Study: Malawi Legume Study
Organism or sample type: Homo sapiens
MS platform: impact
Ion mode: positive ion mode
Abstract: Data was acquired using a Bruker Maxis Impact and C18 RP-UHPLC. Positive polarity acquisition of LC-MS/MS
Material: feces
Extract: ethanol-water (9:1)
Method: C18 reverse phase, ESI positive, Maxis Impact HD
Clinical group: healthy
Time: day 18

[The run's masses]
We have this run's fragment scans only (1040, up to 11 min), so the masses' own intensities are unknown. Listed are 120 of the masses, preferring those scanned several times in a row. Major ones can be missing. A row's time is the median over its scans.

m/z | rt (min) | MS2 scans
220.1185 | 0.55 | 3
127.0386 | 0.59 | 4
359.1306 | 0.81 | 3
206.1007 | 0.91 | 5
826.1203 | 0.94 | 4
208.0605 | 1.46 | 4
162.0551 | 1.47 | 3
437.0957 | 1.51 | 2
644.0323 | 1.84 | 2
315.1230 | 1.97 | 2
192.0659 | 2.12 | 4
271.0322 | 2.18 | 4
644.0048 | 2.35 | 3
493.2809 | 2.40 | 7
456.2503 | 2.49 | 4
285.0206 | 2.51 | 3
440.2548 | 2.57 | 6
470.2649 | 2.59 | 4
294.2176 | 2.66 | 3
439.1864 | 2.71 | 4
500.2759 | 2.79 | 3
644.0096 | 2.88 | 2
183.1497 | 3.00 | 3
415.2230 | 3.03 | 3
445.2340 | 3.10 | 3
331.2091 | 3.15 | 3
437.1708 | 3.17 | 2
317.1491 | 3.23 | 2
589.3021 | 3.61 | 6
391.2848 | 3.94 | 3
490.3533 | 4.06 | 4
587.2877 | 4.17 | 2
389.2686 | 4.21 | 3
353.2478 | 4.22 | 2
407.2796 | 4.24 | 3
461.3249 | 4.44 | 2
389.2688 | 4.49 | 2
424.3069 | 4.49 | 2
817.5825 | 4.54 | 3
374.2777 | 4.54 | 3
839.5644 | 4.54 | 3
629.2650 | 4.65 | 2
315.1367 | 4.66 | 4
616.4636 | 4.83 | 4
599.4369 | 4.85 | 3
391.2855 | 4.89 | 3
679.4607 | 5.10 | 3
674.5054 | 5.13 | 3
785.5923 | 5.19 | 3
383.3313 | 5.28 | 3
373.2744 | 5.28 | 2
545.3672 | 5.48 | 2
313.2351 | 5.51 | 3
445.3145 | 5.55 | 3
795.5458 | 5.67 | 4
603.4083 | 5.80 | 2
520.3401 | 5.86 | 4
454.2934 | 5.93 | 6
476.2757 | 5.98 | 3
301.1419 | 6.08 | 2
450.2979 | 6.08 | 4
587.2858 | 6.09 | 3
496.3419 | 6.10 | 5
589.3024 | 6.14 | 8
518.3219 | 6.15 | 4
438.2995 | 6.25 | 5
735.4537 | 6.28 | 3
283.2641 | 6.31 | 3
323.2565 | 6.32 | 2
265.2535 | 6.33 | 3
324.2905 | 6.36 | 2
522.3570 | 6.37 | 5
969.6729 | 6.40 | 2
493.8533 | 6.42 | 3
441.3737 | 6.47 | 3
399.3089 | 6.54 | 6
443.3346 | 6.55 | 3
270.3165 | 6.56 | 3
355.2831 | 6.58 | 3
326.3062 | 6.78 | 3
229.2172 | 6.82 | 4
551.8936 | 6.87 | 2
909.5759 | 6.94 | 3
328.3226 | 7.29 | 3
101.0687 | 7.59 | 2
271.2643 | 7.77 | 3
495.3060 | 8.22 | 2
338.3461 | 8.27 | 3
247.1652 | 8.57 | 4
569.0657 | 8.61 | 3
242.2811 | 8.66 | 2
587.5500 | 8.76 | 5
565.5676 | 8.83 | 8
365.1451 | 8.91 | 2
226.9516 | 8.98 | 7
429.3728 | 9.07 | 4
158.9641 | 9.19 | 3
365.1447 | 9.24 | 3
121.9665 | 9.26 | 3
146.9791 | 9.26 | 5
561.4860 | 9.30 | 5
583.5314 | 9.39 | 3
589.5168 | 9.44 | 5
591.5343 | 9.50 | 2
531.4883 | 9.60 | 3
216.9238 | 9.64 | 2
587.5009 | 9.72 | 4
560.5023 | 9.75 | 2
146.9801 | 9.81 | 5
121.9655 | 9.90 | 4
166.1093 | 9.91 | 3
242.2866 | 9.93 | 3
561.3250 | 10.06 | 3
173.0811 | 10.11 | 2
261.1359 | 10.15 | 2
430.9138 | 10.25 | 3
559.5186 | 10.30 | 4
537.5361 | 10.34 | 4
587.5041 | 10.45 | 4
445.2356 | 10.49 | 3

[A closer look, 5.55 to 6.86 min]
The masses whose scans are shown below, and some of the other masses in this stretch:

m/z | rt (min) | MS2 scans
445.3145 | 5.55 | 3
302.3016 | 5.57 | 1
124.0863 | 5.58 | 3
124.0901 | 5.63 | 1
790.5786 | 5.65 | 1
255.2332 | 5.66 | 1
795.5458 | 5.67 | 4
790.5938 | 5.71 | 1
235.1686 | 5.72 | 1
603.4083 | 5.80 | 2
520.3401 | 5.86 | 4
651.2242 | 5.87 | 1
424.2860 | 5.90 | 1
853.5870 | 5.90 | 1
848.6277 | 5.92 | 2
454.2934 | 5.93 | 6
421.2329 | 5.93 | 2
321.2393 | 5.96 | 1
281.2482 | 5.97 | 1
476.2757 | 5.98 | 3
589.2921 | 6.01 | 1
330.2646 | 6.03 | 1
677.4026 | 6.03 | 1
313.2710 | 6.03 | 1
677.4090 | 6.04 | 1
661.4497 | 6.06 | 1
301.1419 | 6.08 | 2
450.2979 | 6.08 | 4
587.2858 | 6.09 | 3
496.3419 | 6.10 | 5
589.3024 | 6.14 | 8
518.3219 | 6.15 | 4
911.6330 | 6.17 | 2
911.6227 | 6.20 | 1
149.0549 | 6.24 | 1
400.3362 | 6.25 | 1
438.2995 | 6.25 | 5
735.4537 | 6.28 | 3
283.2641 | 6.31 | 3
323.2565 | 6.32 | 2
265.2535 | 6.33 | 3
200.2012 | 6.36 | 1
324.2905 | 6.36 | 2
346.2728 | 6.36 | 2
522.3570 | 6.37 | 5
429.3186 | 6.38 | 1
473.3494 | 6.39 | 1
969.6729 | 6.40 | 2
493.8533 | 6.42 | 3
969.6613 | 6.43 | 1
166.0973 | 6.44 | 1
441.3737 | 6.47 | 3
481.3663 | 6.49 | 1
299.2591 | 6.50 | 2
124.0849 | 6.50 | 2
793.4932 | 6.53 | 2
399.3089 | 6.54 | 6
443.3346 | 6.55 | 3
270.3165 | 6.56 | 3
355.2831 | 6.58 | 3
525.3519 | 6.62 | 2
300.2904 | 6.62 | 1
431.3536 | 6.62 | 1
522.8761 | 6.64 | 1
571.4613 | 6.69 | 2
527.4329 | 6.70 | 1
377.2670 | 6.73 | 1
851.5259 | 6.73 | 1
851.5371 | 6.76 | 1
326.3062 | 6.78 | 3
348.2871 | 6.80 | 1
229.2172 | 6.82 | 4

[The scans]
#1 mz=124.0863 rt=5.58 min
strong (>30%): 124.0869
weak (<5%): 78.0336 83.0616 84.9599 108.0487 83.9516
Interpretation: Ion formula probably C6H10N3+.

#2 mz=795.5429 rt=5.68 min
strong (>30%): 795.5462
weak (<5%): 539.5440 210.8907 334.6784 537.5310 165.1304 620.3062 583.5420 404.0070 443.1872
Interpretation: Ion formula probably C39H80NaO14+. This ion alone may not settle the call.

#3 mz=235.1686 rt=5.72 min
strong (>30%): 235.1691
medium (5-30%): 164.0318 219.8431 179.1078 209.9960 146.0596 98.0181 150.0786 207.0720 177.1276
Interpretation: Ion formula probably C15H23O2+. This scan alone may not settle the call.

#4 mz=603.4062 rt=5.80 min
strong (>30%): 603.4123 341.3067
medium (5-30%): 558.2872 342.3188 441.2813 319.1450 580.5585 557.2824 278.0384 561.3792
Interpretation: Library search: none. Formula: undetermined.

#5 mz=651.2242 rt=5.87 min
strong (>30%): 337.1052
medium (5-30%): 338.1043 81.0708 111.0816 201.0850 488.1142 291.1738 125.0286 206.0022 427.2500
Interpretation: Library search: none. Formula: undetermined. By mass alone: 111.0816 C7H11O+, 81.0708 C6H9+.

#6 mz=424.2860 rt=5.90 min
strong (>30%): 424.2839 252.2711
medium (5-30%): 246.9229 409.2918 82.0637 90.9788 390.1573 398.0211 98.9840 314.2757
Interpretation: Ion formula probably C20H43NO6P+. This scan alone may not settle the call.

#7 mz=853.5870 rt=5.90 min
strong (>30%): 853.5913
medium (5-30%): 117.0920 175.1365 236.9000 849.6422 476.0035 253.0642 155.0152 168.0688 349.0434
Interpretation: Composition C42H86NaO15+; not identified further. This ion alone may not settle the call.

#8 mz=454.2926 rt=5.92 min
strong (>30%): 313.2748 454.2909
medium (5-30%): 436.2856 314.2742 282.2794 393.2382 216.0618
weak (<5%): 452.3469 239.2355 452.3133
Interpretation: lysophosphatidylethanolamine; LPE 16:0; C21H44NO7P; [M+H]+.

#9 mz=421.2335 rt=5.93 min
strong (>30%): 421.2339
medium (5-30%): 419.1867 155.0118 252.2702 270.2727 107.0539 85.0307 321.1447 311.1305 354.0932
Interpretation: Composition C18H39NaO7P+; not identified further. This scan alone may not settle the call.

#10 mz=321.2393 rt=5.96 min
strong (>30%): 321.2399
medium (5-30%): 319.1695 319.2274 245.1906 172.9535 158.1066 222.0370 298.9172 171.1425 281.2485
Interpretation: Ion formula probably C18H34NaO3+. This scan alone may not settle the call.

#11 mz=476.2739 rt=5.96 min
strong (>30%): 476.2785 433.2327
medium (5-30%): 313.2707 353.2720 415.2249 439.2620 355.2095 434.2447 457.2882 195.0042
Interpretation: Appears at about the same time as scan 8, and together they fit one molecule, C21H44NO7P, as [M+H]+ there and [M+Na]+ here. Tentatively the lipid LPE 16:0 (C21H44NO7P, [M+Na]+).

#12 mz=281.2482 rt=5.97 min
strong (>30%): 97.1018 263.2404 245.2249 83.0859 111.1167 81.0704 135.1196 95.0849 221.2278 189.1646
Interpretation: Ion C18H33O2+, likely [M+H]+ of C18H32O2; structure open. Likely class: Fatty Acyls.

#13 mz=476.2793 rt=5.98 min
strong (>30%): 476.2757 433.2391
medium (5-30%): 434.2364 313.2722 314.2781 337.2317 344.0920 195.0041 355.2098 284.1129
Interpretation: Comes out with scan 8, and the two masses fit one molecule, C21H44NO7P, as [M+H]+ there and [M+Na]+ here. So this ion is probably C21H44NNaO7P+.

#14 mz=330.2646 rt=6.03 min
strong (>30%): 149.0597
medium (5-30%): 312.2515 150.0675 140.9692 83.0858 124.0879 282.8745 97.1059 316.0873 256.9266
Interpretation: Composition C18H36NO4+; not identified further.

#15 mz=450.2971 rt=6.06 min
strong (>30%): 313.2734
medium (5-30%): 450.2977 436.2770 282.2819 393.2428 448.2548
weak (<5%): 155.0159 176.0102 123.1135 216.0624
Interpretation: Ion formula probably C22H45NO6P+. This scan alone may not settle the call.

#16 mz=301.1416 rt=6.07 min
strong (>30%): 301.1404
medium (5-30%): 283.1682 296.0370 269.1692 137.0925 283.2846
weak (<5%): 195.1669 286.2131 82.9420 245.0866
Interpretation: Ion formula probably C16H22NaO4+. This scan alone may not settle the call.

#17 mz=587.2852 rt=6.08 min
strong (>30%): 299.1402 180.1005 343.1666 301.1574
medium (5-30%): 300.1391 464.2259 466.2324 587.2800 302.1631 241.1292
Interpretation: Ion formula probably C33H39N4O6+. Likely class: Tetrapyrroles and derivatives.
Ranked candidates for C33H38N4O6 [M+H]+: CC=C1C(=Cc2[nH]c(C=c3[nH]c(=CC4=NC(=O)C(CC)=C4C)c(C)c3CCC(=O)O)c(CCC(=O)O)c2C)N=C(O)C1C 0.16; C=Cc1c(CC2=NC(=O)C(CCC(=O)O)=C2C)[nH]c(Cc2[nH]c(CC3=NC(=O)C(CCC(=O)O)=C3C)c(C)c2CC)c1C 0.04; not listed 0.80

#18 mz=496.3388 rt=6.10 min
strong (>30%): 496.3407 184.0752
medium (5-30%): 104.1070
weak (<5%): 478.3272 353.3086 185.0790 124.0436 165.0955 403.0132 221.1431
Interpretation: Lipid: LPC 16:0 (C24H50NO7P, [M+H]+).

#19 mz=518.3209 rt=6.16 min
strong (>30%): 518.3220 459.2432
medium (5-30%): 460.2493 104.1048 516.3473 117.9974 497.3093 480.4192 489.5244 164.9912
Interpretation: Elutes with scan 18, and together they fit one molecule, C24H50NO7P, as [M+H]+ there and [M+Na]+ here. So this ion is probably C24H50NNaO7P+.

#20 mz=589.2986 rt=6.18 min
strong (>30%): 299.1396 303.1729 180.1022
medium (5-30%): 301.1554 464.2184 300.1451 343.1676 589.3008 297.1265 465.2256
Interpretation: [M+H]+ of C33H40N4O6; a weak lead is C=CC1=C(C)C(Cc2[nH]c(Cc3[nH]c(C=C4NC(=O)C(C)=C4CC)c(C)c3CCC(=O)O)c(CCC(=O)O)c2C)NC1=O or something close to it. Likely class: Tetrapyrroles and derivatives.

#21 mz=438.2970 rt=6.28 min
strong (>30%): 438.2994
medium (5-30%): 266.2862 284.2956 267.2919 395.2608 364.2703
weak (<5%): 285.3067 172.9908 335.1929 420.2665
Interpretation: Ion formula probably C21H45NO6P+.

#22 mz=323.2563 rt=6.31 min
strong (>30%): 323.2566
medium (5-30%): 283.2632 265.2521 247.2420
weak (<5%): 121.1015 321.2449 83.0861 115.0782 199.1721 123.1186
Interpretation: Ion formula probably C18H36NaO3+.

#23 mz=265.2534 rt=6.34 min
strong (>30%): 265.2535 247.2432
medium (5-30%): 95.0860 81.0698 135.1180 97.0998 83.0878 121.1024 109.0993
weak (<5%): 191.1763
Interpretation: Ion C18H33O+, likely [M+H-H2O]+ of C18H34O2; structure open. This scan alone may not settle the call.

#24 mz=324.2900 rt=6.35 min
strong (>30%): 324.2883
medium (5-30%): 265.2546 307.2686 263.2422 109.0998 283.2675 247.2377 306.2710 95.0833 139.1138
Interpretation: Composition C20H38NO2+; not identified further.

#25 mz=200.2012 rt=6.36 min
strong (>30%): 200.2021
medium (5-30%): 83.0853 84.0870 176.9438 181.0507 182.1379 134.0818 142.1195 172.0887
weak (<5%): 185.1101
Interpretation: Ion formula probably C12H26NO+.

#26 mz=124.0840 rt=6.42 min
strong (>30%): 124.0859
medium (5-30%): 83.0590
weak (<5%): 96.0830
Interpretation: Ion formula probably C4H11N3Na+. This scan alone may not settle the call.

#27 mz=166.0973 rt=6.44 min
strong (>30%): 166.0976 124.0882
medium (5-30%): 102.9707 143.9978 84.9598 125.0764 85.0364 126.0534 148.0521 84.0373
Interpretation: Ion formula probably C8H12N3O+. This scan alone may not settle the call.

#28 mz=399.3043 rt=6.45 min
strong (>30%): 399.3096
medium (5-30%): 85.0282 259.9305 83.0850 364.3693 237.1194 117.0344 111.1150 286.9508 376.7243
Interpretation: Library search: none. Formula: undetermined. By mass alone: 85.0282 C4H5O2+, 83.0850 C6H11+.

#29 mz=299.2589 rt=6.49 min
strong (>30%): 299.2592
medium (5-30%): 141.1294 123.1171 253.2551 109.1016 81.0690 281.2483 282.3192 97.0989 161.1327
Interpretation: Composition C18H35O3+; not identified further.

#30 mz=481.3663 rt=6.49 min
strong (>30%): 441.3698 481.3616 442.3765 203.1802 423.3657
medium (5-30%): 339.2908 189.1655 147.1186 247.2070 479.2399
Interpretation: Composition C30H50NaO3+; not identified further. This scan alone may not settle the call.

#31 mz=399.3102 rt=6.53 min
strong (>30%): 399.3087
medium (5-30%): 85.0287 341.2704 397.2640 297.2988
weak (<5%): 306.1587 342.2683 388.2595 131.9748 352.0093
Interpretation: Ion formula probably C21H44NaO5+. This ion alone may not settle the call.

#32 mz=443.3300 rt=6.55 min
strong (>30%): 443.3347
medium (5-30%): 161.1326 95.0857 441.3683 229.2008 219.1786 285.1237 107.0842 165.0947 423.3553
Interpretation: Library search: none. Formula: undetermined. By mass alone: 161.1326 C12H17+, 95.0857 C7H11+.

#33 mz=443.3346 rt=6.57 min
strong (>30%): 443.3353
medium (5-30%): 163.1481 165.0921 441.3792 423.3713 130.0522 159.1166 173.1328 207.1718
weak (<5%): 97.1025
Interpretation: Ion formula probably C23H48NaO6+. This ion alone may not settle the call.

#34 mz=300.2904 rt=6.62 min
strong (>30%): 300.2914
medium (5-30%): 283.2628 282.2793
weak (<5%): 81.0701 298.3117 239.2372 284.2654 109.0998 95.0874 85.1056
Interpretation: Likely Palmitoylethanolamide, CCCCCCCCCCCCCCCC(=O)NCCO or a close isomer (C18H37NO2, [M+H]+).
Ranked candidates for C18H37NO2 [M+H]+: Palmitoylethanolamide, CCCCCCCCCCCCCCCC(=O)NCCO 0.34; not listed 0.66

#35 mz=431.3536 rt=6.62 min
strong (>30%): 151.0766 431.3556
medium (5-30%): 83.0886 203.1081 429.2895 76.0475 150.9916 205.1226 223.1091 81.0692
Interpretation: Ion formula probably C28H47O3+.

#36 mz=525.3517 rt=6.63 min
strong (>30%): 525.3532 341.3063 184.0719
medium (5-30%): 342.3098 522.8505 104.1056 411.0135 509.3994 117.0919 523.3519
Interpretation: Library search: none. Formula: undetermined. By mass alone: 117.0919 C6H13O2+.

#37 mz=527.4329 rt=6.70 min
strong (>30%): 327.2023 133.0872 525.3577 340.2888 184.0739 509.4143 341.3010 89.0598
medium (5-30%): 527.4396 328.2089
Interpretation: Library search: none. Formula: undetermined. By mass alone: 89.0598 C4H9O2+. Possible markers: 89.0598 (polyethylene glycol unit).

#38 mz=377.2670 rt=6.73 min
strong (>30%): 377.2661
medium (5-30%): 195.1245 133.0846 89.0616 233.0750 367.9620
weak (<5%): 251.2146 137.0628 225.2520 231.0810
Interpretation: Ion formula probably C23H37O4+. This scan alone may not settle the call.

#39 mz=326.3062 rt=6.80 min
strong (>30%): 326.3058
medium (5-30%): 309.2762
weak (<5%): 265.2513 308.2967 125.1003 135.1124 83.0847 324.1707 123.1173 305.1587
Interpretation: Ion C20H40NO2+, likely [M+H]+ of C20H39NO2; structure open.

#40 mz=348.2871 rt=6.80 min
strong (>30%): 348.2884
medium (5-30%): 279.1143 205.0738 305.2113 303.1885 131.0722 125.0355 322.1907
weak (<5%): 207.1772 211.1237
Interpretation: Comes out with scan 39, and the two masses fit one molecule, C20H39NO2, as [M+H]+ there and [M+Na]+ here. Going by this scan only: Ion formula probably C22H38NO2+. This scan alone may not settle the call.

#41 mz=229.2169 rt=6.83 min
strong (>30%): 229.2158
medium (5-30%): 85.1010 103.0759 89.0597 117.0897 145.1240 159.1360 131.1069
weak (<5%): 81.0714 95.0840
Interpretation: Ion C14H29O2+, likely [M+H]+ of C14H28O2; structure open. Likely class: Fatty Acyls. This scan alone may not settle the call.
Ranked candidates for C14H28O2 [M+H]+: Ethyl dodecanoate, CCCCCCCCCCCC(=O)OCC 0.07; Myristic acid, CCCCCCCCCCCCCC(=O)O 0.07; not listed 0.86

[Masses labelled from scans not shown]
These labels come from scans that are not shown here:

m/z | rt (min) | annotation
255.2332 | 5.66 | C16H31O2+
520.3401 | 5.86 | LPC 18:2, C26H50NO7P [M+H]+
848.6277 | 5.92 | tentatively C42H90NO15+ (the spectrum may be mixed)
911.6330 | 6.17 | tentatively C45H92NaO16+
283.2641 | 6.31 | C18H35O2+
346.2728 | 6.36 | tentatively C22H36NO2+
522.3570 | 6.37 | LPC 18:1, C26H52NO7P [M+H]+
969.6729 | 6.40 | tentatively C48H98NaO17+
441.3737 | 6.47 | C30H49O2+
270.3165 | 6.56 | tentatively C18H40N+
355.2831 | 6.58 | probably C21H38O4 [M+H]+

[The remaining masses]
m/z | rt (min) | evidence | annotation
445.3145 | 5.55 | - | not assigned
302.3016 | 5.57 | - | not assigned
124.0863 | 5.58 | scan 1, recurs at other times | tentatively C6H10N3+ (perhaps background, or a peak's tail)
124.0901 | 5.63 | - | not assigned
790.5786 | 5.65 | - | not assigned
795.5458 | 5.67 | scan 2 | tentatively C39H80NaO14+
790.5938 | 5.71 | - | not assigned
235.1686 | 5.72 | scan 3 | tentatively C15H23O2+
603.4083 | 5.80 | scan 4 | not assigned
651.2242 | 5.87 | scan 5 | not assigned
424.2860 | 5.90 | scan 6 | tentatively C20H43NO6P+
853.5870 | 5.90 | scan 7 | probably C42H86NaO15+
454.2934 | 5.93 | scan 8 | LPE 16:0, C21H44NO7P [M+H]+
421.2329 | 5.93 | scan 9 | probably C18H39NaO7P+
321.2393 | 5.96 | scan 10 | tentatively C18H34NaO3+
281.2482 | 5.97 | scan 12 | probably C18H32O2 [M+H]+
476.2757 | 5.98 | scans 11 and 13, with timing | probably [M+Na]+ of the molecule that gives 454.2934 (LPE 16:0)
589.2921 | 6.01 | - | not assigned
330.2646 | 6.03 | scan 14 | C18H36NO4+
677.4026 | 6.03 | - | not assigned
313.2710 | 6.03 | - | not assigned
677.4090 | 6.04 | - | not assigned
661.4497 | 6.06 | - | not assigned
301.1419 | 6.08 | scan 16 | tentatively C16H22NaO4+
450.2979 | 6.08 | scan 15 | tentatively C22H45NO6P+
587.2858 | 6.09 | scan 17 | tentatively C33H39N4O6+
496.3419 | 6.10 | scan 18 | LPC 16:0, C24H50NO7P [M+H]+
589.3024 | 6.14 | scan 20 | tentatively C=CC1=C(C)C(Cc2[nH]c(Cc3[nH]c(C=C4NC(=O)C(C)=C4CC)c(C)c3CCC(=O)O)c(CCC(=O)O)c2C)NC1=O or an isomer, C33H40N4O6 [M+H]+
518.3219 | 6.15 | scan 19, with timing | probably [M+Na]+ of the molecule that gives 496.3419 (LPC 16:0)
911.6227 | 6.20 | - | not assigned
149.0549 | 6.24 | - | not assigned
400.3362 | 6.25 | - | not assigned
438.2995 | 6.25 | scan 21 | tentatively C21H45NO6P+
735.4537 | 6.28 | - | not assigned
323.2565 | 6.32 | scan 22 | tentatively C18H36NaO3+
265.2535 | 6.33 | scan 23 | probably C18H34O2 [M+H-H2O]+
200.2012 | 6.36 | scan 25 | tentatively C12H26NO+
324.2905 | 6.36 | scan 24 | probably C20H38NO2+
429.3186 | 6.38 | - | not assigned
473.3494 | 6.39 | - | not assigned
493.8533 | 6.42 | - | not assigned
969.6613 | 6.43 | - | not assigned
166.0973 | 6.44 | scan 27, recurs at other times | tentatively C8H12N3O+ (perhaps background, or a peak's tail)
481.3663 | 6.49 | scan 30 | probably C30H50NaO3+
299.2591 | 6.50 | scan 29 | probably C18H35O3+
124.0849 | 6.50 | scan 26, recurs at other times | tentatively C4H11N3Na+ (perhaps background, or a peak's tail)
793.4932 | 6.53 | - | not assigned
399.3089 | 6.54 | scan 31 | tentatively C21H44NaO5+
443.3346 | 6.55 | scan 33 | tentatively C23H48NaO6+
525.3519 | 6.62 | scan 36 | not assigned
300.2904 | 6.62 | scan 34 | likely Palmitoylethanolamide or an isomer, C18H37NO2 [M+H]+
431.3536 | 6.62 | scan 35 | tentatively C28H47O3+
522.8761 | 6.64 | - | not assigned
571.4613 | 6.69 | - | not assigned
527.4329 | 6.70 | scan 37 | not assigned
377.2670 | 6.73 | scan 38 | tentatively C23H37O4+
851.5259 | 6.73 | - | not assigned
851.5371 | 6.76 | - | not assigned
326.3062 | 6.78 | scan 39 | probably C20H39NO2 [M+H]+
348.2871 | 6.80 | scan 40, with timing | tentatively C22H38NO2+, though it may just be [M+Na]+ of the molecule that gives 326.3062 (C20H39NO2)
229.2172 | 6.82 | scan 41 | probably C14H28O2 [M+H]+

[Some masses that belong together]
- At 5.93 min, 2 masses probably come from one molecule, LPE 16:0 (C21H44NO7P): 454.2934 [M+H]+ and 476.2757 [M+Na]+.
- At 6.10 min, 2 masses probably come from one molecule, LPC 16:0 (C24H50NO7P): 496.3419 [M+H]+ and 518.3219 [M+Na]+.